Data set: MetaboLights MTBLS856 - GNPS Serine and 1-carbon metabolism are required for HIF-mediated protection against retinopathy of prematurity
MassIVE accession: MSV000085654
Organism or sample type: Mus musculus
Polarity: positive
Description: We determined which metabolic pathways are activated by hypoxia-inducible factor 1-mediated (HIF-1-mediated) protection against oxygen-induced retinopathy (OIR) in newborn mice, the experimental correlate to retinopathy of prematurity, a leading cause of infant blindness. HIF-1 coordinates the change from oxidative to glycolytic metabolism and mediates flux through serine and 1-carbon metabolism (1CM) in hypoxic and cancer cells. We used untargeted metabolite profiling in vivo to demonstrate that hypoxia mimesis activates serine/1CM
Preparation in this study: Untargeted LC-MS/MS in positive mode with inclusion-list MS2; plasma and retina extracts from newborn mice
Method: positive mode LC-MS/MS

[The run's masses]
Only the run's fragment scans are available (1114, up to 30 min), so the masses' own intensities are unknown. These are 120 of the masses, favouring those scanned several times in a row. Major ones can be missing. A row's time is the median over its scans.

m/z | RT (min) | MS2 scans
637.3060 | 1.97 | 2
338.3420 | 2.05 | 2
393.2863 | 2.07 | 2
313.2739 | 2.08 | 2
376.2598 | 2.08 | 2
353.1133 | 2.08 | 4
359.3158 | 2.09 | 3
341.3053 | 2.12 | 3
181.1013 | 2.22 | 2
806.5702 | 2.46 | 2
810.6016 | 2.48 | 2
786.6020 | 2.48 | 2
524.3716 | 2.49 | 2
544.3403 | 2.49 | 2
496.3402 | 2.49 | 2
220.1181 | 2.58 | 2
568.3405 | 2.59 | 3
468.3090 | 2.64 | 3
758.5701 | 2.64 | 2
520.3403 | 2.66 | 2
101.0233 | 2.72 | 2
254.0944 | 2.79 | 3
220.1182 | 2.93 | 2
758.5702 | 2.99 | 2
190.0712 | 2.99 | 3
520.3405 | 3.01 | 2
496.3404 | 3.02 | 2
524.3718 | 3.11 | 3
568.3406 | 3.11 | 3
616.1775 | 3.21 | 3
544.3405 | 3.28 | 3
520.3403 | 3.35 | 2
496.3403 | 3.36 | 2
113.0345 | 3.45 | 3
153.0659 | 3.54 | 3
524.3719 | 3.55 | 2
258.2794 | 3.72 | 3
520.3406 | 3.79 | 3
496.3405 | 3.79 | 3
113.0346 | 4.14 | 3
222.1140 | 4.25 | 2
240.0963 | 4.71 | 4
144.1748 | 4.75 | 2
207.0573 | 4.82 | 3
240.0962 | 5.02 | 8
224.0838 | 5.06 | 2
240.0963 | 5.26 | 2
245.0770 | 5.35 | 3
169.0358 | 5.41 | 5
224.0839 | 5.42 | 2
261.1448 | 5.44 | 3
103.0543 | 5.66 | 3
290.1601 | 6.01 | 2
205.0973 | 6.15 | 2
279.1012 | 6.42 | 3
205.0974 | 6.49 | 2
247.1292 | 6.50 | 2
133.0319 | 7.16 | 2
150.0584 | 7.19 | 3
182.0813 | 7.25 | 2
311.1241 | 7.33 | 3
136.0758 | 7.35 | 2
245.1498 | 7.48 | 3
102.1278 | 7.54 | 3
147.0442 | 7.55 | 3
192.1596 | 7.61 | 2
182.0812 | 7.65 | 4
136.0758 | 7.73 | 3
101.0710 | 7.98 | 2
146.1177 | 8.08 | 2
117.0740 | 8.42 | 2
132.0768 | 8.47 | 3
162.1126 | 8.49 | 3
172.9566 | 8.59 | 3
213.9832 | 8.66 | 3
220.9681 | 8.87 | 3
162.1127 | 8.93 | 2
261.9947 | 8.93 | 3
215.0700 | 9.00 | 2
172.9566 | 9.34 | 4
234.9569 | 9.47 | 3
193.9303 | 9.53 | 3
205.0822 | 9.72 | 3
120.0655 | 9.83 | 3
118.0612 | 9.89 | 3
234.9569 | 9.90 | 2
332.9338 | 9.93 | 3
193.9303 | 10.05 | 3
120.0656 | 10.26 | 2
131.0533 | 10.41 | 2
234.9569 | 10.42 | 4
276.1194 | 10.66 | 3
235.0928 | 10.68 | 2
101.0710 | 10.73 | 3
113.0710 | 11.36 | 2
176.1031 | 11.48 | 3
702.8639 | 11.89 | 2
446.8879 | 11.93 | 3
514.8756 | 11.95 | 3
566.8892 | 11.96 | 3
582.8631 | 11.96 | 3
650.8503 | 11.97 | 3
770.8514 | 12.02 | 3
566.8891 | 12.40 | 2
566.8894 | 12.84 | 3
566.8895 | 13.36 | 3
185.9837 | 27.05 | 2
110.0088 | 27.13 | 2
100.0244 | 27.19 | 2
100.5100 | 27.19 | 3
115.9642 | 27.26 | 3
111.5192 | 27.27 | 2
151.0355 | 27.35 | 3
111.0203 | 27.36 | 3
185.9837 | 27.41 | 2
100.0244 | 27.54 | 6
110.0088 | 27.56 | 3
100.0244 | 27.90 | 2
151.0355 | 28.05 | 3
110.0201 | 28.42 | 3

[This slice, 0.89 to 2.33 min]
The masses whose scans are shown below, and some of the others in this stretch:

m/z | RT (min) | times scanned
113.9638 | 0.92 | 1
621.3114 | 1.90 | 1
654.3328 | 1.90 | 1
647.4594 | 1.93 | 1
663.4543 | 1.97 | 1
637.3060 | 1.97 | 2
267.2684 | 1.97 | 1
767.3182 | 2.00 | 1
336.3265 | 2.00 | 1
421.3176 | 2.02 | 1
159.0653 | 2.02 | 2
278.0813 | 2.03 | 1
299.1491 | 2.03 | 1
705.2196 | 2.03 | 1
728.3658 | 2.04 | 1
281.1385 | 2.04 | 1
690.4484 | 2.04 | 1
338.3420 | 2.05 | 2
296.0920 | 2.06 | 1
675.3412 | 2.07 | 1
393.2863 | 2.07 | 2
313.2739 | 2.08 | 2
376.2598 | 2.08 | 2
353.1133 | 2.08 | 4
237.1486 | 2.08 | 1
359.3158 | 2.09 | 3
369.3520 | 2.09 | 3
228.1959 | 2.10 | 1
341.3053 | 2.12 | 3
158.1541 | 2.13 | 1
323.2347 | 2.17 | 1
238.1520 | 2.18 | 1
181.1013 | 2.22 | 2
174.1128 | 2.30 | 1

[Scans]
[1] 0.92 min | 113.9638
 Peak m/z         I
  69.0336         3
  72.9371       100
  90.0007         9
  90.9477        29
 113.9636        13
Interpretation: Likely iron adduct ion: FeC2H4NO+. (p = 0.97)

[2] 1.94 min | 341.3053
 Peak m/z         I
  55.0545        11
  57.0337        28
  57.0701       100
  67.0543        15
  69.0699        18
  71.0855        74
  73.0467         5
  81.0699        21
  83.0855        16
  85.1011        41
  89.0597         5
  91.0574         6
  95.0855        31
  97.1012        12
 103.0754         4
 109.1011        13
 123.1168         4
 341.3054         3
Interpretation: Likely the lipid MG 18:0 (C21H42O4, [M+H-H2O]+). (p = 0.81).
Peaks: m/z 55.0545 C4H7+; m/z 57.0337 C3H5O+; m/z 57.0701 C4H9+; m/z 67.0543 C5H7+; m/z 69.0699 C5H9+; m/z 71.0855 C5H11+; m/z 81.0699 C6H9+; m/z 83.0855 C6H11+; m/z 85.1011 C6H13+; m/z 95.0855 C7H11+; m/z 97.1012 C7H13+; m/z 103.0754 C5H11O2+; m/z 109.1011 C8H13+; m/z 123.1168 C9H15+; m/z 341.3054 precursor

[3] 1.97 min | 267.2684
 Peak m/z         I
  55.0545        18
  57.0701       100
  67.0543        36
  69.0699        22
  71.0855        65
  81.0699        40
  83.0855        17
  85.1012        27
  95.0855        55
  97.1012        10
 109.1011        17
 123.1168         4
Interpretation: The ion is C18H35O+. (p = 1.00).
Peaks: m/z 55.0545 C4H7+; m/z 57.0701 C4H9+; m/z 67.0543 C5H7+; m/z 69.0699 C5H9+; m/z 71.0855 C5H11+; m/z 81.0699 C6H9+; m/z 83.0855 C6H11+; m/z 85.1012 C6H13+; m/z 95.0855 C7H11+; m/z 97.1012 C7H13+; m/z 109.1011 C8H13+

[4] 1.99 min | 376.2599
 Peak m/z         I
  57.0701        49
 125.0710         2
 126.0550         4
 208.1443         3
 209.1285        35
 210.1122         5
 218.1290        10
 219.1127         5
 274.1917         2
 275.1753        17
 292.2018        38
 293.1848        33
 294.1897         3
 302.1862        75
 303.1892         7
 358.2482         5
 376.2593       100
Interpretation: The ion is C21H34N3O3+. (p = 0.97). Likely class: Benzene and substituted derivatives.
Peaks: m/z 57.0701 C4H9+; m/z 126.0550 C6H8NO2+; m/z 209.1285 C11H17N2O2+; m/z 210.1122 C11H16NO3+; m/z 218.1290 C12H16N3O+; m/z 219.1127 C12H15N2O2+; m/z 275.1753 C16H23N2O2+; m/z 292.2018 C16H26N3O2+ (C5H8O lost); m/z 302.1862 C17H24N3O2+ (C4H10O lost); m/z 358.2482 C21H32N3O2+ (H2O lost); m/z 376.2593 precursor

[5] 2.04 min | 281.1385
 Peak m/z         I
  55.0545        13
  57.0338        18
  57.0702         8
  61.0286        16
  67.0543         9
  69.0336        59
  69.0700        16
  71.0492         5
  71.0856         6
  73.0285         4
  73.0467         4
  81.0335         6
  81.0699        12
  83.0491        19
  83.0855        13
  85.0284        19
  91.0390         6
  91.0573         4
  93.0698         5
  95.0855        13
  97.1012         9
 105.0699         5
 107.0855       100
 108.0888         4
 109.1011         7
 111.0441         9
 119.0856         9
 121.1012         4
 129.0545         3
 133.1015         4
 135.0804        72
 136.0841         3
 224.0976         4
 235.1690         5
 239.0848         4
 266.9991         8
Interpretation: The ion is C15H21O5+. (p = 1.00).
Peaks: m/z 55.0545 C4H7+; m/z 57.0338 C3H5O+; m/z 57.0702 C4H9+; m/z 61.0286 C2H5O2+; m/z 67.0543 C5H7+; m/z 69.0336 C4H5O+; m/z 69.0700 C5H9+; m/z 71.0492 C4H7O+; m/z 71.0856 C5H11+; m/z 81.0335 C5H5O+; m/z 81.0699 C6H9+; m/z 83.0491 C5H7O+; m/z 83.0855 C6H11+; m/z 85.0284 C4H5O2+; m/z 91.0390 C3H7O3+; m/z 93.0698 C7H9+; m/z 95.0855 C7H11+; m/z 97.1012 C7H13+; m/z 105.0699 C8H9+; m/z 107.0855 C8H11+; m/z 109.1011 C8H13+; m/z 111.0441 C6H7O2+; m/z 119.0856 C9H11+; m/z 121.1012 C9H13+; m/z 133.1015 C10H13+; m/z 135.0804 C9H11O+
Candidates for C15H22O6 [M+H-H2O]+, with the chance of each: Cc1ccc(C2OC(CO)C(O)C(C(O)CO)O2)cc1C: 0.27; Cc1ccc(C2OCC(O)C(C(O)C(O)CO)O2)cc1C: 0.09; Cc1ccc(C2OCC(O)C(C(O)C(O)CO)O2)c(C)c1: 0.07; something else: 0.57

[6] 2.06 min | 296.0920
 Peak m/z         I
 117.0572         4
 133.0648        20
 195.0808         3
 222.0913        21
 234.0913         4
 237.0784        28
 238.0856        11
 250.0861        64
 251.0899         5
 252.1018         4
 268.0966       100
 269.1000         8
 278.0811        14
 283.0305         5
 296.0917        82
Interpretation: The ion is C17H14NO4+. (p = 0.99).
Peaks: m/z 133.0648 C9H9O+; m/z 222.0913 C15H12NO+ (C2H2O3 lost); m/z 237.0784 C15H11NO2+•; m/z 238.0856 C15H12NO2+ (C2H2O2 lost); m/z 250.0861 C16H12NO2+ (CH2O2 lost); m/z 252.1018 C16H14NO2+ (CO2 lost); m/z 268.0966 C16H14NO3+ (CO lost); m/z 278.0811 C17H12NO3+ (H2O lost); m/z 296.0917 precursor

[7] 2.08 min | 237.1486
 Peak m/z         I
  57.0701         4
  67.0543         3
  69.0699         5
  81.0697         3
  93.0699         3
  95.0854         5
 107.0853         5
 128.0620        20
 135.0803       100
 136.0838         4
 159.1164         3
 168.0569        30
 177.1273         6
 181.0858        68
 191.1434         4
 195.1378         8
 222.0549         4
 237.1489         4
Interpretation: The ion is C14H21O3+. (p = 1.00).
Peaks: m/z 57.0701 C4H9+; m/z 69.0699 C5H9+; m/z 95.0854 C7H11+; m/z 107.0853 C8H11+; m/z 128.0620 C10H8+•; m/z 135.0803 C9H11O+; m/z 177.1273 C12H17O+ (C2H4O2 lost); m/z 181.0858 C10H13O3+ (C4H8 lost); m/z 195.1378 C12H19O2+ (C2H2O lost); m/z 237.1489 precursor

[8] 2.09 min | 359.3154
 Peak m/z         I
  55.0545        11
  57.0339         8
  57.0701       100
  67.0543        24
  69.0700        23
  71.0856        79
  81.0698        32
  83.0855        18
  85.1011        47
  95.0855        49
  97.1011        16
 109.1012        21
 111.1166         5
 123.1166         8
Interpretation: Elutes with scan 2, and the two masses fit one molecule, C21H42O4, as [M+H-H2O]+ there and [M+H]+ here. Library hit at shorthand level: MG 18:0 | C21H42O4 | [M+H]+.
Peaks: m/z 55.0545 C4H7+; m/z 57.0339 C3H5O+; m/z 57.0701 C4H9+; m/z 67.0543 C5H7+; m/z 69.0700 C5H9+; m/z 71.0856 C5H11+; m/z 81.0698 C6H9+; m/z 83.0855 C6H11+; m/z 85.1011 C6H13+; m/z 95.0855 C7H11+; m/z 97.1011 C7H13+; m/z 109.1012 C8H13+; m/z 111.1166 C8H15+; m/z 123.1166 C9H15+

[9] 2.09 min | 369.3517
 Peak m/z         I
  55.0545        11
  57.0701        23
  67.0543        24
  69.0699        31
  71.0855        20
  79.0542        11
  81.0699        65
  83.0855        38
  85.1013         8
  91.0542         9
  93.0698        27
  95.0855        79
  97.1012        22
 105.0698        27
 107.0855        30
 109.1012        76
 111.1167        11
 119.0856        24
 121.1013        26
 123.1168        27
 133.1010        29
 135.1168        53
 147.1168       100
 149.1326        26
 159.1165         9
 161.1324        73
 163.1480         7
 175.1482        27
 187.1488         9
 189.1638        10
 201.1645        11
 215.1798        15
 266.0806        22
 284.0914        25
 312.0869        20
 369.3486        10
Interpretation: The ion is C27H45+. (p = 1.00).
Peaks: m/z 55.0545 C4H7+; m/z 57.0701 C4H9+; m/z 67.0543 C5H7+; m/z 69.0699 C5H9+; m/z 71.0855 C5H11+; m/z 79.0542 C6H7+; m/z 81.0699 C6H9+; m/z 83.0855 C6H11+; m/z 85.1013 C6H13+; m/z 91.0542 C7H7+; m/z 93.0698 C7H9+; m/z 95.0855 C7H11+; m/z 97.1012 C7H13+; m/z 105.0698 C8H9+; m/z 107.0855 C8H11+; m/z 109.1012 C8H13+; m/z 111.1167 C8H15+; m/z 119.0856 C9H11+; m/z 121.1013 C9H13+; m/z 123.1168 C9H15+; m/z 133.1010 C10H13+; m/z 135.1168 C10H15+; m/z 147.1168 C11H15+; m/z 149.1326 C11H17+; m/z 159.1165 C12H15+; m/z 161.1324 C12H17+; m/z 163.1480 C12H19+; m/z 175.1482 C13H19+; m/z 187.1488 C14H19+; m/z 189.1638 C14H21+; m/z 201.1645 C15H21+; m/z 215.1798 C16H23+; m/z 369.3486 precursor

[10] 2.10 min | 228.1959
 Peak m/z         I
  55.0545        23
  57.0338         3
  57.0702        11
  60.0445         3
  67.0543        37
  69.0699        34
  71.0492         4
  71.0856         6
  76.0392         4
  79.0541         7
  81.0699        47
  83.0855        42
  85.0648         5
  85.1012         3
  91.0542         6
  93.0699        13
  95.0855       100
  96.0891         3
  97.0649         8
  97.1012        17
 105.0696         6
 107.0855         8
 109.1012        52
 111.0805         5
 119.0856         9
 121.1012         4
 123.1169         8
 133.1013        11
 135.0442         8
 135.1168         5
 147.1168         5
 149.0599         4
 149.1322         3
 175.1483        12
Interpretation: The ion is C13H26NO2+. (p = 1.00).
Peaks: m/z 55.0545 C4H7+; m/z 57.0702 C4H9+; m/z 67.0543 C5H7+; m/z 69.0699 C5H9+; m/z 71.0492 C4H7O+; m/z 71.0856 C5H11+; m/z 76.0392 C2H6NO2+; m/z 79.0541 C6H7+; m/z 81.0699 C6H9+; m/z 83.0855 C6H11+; m/z 85.0648 C5H9O+; m/z 91.0542 C7H7+; m/z 93.0699 C7H9+; m/z 95.0855 C7H11+; m/z 97.0649 C6H9O+; m/z 97.1012 C7H13+; m/z 105.0696 C8H9+; m/z 107.0855 C8H11+; m/z 109.1012 C8H13+; m/z 111.0805 C7H11O+; m/z 119.0856 C9H11+; m/z 121.1012 C9H13+; m/z 123.1169 C9H15+; m/z 133.1013 C10H13+; m/z 135.1168 C10H15+; m/z 147.1168 C11H15+; m/z 175.1483 C13H19+ (2 H2O + NH3 lost)

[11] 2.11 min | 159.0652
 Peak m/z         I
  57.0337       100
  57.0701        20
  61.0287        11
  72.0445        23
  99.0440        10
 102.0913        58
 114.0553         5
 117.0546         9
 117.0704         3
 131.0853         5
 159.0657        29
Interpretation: The ion is C7H11O4+. (p = 1.00).
Peaks: m/z 57.0337 C3H5O+; m/z 57.0701 C4H9+; m/z 61.0287 C2H5O2+ (C5H6O2 lost); m/z 99.0440 C5H7O2+ (C2H4O2 lost); m/z 117.0546 C5H9O3+ (C2H2O lost); m/z 159.0657 precursor
Candidates, with the chance of each: (3-acetyloxy-2-hydroxypropyl) acetate, CC(=O)OCC(O)COC(C)=O as [M+H-H2O]+: 0.12; Glyceryl diacetate, CC(=O)OCC(CO)OC(C)=O as [M+H-H2O]+: 0.11; 2-acetyloxyprop-1-enyl acetate, CC(=O)OC=C(C)OC(C)=O as [M+H]+: 0.04; something else: 0.73

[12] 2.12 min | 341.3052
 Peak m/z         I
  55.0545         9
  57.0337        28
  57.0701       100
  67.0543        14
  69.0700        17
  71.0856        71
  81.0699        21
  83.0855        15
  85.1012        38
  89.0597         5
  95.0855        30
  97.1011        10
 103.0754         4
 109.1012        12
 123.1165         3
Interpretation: The ion is C21H41O3+. (p = 1.00).
Peaks: m/z 55.0545 C4H7+; m/z 57.0337 C3H5O+; m/z 57.0701 C4H9+; m/z 67.0543 C5H7+; m/z 69.0700 C5H9+; m/z 71.0856 C5H11+; m/z 81.0699 C6H9+; m/z 83.0855 C6H11+; m/z 85.1012 C6H13+; m/z 95.0855 C7H11+; m/z 97.1011 C7H13+; m/z 109.1012 C8H13+

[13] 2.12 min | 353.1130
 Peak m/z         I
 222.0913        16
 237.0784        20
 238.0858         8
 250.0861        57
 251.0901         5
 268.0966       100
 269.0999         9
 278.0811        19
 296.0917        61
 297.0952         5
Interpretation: Tentative: Roxadustat (C19H16N2O5, [M+H]+), Cc1nc(C(=O)NCC(=O)O)c(O)c2ccc(Oc3ccccc3)cc12, or a close isomer.
Peaks: m/z 222.0913 C15H12NO+; m/z 250.0861 C16H12NO2+; m/z 268.0966 C16H14NO3+ (C3H3NO2 lost); m/z 278.0811 C17H12NO3+ (C2H5NO2 lost); m/z 296.0917 C17H14NO4+ (C2H3NO lost)

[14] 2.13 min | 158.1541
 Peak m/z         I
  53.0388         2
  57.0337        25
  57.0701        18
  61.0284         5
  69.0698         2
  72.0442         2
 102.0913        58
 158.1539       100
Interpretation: Likely formula C9H19NO ([M+H]+, ion C9H20NO+). (p = 0.93).
Peaks: m/z 57.0337 C3H5O+; m/z 57.0701 C4H9+; m/z 69.0698 C5H9+ (C4H11NO lost); m/z 72.0442 C3H6NO+ (C6H14 lost); m/z 102.0913 C5H12NO+ (C4H8 lost); m/z 158.1539 precursor

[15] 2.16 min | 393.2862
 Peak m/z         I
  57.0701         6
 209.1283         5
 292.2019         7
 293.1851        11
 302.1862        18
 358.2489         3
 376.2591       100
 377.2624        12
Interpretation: [M+NH4]+ of C21H33N3O3; best candidate, uncertain: CC(C)(C)C(=O)Nc1cc(NC(=O)C(C)(C)C)cc(NC(=O)C(C)(C)C)c1. (p = 0.67). Likely class: Benzene and substituted derivatives.
Peaks: m/z 57.0701 C4H9+; m/z 209.1283 C11H17N2O2+; m/z 292.2019 C16H26N3O2+; m/z 293.1851 C16H25N2O3+; m/z 376.2591 C21H34N3O3+ (NH3 lost)
Candidates for C21H33N3O3 [M+NH4]+, with the chance of each: CC(C)(C)C(=O)Nc1cc(NC(=O)C(C)(C)C)cc(NC(=O)C(C)(C)C)c1: 0.67; N-[3,5-bis(2-methylbutanoylamino)phenyl]-2-methylbutanamide, CCC(C)C(=O)Nc1cc(NC(=O)C(C)CC)cc(NC(=O)C(C)CC)c1: 0.05; something else: 0.28

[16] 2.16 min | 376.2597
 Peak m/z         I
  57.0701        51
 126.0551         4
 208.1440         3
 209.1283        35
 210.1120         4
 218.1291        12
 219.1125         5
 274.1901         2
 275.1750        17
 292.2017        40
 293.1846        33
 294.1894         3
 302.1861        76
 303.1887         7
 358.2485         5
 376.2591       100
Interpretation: Comes out with scan 15, and the two masses fit one molecule, C21H33N3O3, as [M+NH4]+ there and [M+H]+ here. The ion is then C21H34N3O3+.
Peaks: m/z 57.0701 C4H9+; m/z 126.0551 C6H8NO2+; m/z 209.1283 C11H17N2O2+; m/z 210.1120 C11H16NO3+; m/z 218.1291 C12H16N3O+; m/z 219.1125 C12H15N2O2+; m/z 275.1750 C16H23N2O2+; m/z 292.2017 C16H26N3O2+ (C5H8O lost); m/z 302.1861 C17H24N3O2+ (C4H10O lost); m/z 358.2485 C21H32N3O2+ (H2O lost); m/z 376.2591 precursor

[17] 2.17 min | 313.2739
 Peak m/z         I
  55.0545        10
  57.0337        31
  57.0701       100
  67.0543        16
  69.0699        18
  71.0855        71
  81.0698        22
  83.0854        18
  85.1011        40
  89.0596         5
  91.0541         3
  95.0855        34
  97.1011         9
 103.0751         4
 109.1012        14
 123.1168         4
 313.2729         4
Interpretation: The ion is C19H37O3+. (p = 1.00).
Peaks: m/z 55.0545 C4H7+; m/z 57.0337 C3H5O+; m/z 57.0701 C4H9+; m/z 67.0543 C5H7+; m/z 69.0699 C5H9+; m/z 71.0855 C5H11+; m/z 81.0698 C6H9+; m/z 83.0854 C6H11+; m/z 85.1011 C6H13+; m/z 95.0855 C7H11+; m/z 97.1011 C7H13+; m/z 103.0751 C5H11O2+; m/z 109.1012 C8H13+; m/z 123.1168 C9H15+; m/z 313.2729 precursor

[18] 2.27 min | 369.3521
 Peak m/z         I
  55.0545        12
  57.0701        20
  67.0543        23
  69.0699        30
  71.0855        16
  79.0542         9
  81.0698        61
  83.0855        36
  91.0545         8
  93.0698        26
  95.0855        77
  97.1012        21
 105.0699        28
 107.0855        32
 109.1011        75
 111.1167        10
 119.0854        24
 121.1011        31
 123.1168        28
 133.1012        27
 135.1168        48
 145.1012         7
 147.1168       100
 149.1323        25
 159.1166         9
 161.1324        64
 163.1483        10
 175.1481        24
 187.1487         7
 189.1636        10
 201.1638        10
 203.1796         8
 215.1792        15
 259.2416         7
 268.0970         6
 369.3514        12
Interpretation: The ion is C27H45+. (p = 1.00). Likely class: Steroids and steroid derivatives.
Peaks: m/z 55.0545 C4H7+; m/z 57.0701 C4H9+; m/z 67.0543 C5H7+; m/z 69.0699 C5H9+; m/z 71.0855 C5H11+; m/z 79.0542 C6H7+; m/z 81.0698 C6H9+; m/z 83.0855 C6H11+; m/z 91.0545 C7H7+; m/z 93.0698 C7H9+; m/z 95.0855 C7H11+; m/z 97.1012 C7H13+; m/z 105.0699 C8H9+; m/z 107.0855 C8H11+; m/z 109.1011 C8H13+; m/z 111.1167 C8H15+; m/z 119.0854 C9H11+; m/z 121.1011 C9H13+; m/z 123.1168 C9H15+; m/z 133.1012 C10H13+; m/z 135.1168 C10H15+; m/z 145.1012 C11H13+; m/z 147.1168 C11H15+; m/z 149.1323 C11H17+; m/z 159.1166 C12H15+; m/z 161.1324 C12H17+; m/z 163.1483 C12H19+; m/z 175.1481 C13H19+; m/z 187.1487 C14H19+; m/z 189.1636 C14H21+; m/z 201.1638 C15H21+; m/z 203.1796 C15H23+; m/z 215.1792 C16H23+; m/z 259.2416 C19H31+; m/z 369.3514 precursor

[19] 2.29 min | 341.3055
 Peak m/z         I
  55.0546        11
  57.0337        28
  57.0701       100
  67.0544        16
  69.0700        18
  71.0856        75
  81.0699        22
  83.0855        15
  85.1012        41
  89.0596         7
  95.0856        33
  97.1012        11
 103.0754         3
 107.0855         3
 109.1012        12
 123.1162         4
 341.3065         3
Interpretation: The ion is C21H41O3+. (p = 1.00).
Peaks: m/z 55.0546 C4H7+; m/z 57.0337 C3H5O+; m/z 57.0701 C4H9+; m/z 67.0544 C5H7+; m/z 69.0700 C5H9+; m/z 71.0856 C5H11+; m/z 81.0699 C6H9+; m/z 83.0855 C6H11+; m/z 85.1012 C6H13+; m/z 95.0856 C7H11+; m/z 97.1012 C7H13+; m/z 109.1012 C8H13+; m/z 123.1162 C9H15+; m/z 341.3065 precursor

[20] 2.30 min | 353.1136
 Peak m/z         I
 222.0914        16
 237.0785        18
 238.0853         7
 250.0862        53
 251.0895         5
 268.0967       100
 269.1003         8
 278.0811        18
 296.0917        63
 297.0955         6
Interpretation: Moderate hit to Roxadustat, Cc1nc(C(=O)NCC(=O)O)c(O)c2ccc(Oc3ccccc3)cc12; C19H16N2O5 as [M+H]+. The formula is firmer than the structure.
Peaks: m/z 222.0914 C15H12NO+; m/z 250.0862 C16H12NO2+; m/z 268.0967 C16H14NO3+ (C3H3NO2 lost); m/z 278.0811 C17H12NO3+ (C2H5NO2 lost); m/z 296.0917 C17H14NO4+ (C2H3NO lost)

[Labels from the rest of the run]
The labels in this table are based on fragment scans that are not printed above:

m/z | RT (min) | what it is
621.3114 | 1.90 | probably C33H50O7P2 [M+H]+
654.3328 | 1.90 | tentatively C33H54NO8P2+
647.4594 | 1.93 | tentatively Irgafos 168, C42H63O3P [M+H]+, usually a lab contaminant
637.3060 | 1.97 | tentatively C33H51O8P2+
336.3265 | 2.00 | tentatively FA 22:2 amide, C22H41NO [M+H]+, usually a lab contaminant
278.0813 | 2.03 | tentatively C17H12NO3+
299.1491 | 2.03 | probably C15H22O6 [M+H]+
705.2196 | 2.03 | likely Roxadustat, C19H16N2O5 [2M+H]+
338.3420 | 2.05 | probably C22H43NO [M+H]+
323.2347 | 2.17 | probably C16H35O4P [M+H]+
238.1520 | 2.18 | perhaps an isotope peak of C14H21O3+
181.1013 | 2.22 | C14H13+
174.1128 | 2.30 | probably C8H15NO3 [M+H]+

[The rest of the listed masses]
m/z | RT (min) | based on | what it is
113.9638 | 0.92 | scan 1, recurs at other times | probably an iron adduct ion (perhaps background, or a peak's tail)
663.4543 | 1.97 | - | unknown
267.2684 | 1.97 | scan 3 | C18H35O+
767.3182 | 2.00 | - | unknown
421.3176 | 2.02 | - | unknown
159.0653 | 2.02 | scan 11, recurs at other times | C7H11O4+ (perhaps background, or a peak's tail)
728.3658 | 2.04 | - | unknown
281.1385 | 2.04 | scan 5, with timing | probably [M+H-H2O]+ of the molecule that gives 299.1491 (C15H22O6)
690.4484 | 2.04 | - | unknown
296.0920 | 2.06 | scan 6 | C17H14NO4+
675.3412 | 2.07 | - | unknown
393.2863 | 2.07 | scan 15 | tentatively CC(C)(C)C(=O)Nc1cc(NC(=O)C(C)(C)C)cc(NC(=O)C(C)(C)C)c1, C21H33N3O3 [M+NH4]+, usually a lab contaminant
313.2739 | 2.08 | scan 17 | C19H37O3+
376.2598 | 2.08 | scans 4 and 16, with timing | probably [M+H]+ of the molecule that gives 393.2863 (C21H33N3O3), usually a lab contaminant
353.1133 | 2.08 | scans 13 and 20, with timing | probably [M+H]+ of the molecule that gives 705.2196 (likely Roxadustat)
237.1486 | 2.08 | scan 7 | C14H21O3+
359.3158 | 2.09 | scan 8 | putatively MG 18:0, C21H42O4 [M+H]+
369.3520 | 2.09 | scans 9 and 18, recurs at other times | C27H45+ (perhaps background, or a peak's tail)
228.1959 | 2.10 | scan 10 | C13H26NO2+
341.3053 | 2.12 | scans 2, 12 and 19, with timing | probably [M+H-H2O]+ of the molecule that gives 359.3158 (putatively MG 18:0)
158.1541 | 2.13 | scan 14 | probably C9H19NO [M+H]+

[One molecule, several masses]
- At 2.03 min, 2 masses probably come from one molecule, C15H22O6: 299.1491 [M+H]+ and 281.1385 [M+H-H2O]+.
- At 2.03 min, 2 masses probably come from one molecule, likely Roxadustat (C19H16N2O5): 705.2196 [2M+H]+ and 353.1133 [M+H]+.
- At 2.07 min, 2 masses probably come from one molecule, tentatively CC(C)(C)C(=O)Nc1cc(NC(=O)C(C)(C)C)cc(NC(=O)C(C)(C)C)c1 (C21H33N3O3), usually a lab contaminant: 393.2863 [M+NH4]+ and 376.2598 [M+H]+.
- At 2.09 min, 2 masses probably come from one molecule, putatively MG 18:0 (C21H42O4): 359.3158 [M+H]+ and 341.3053 [M+H-H2O]+.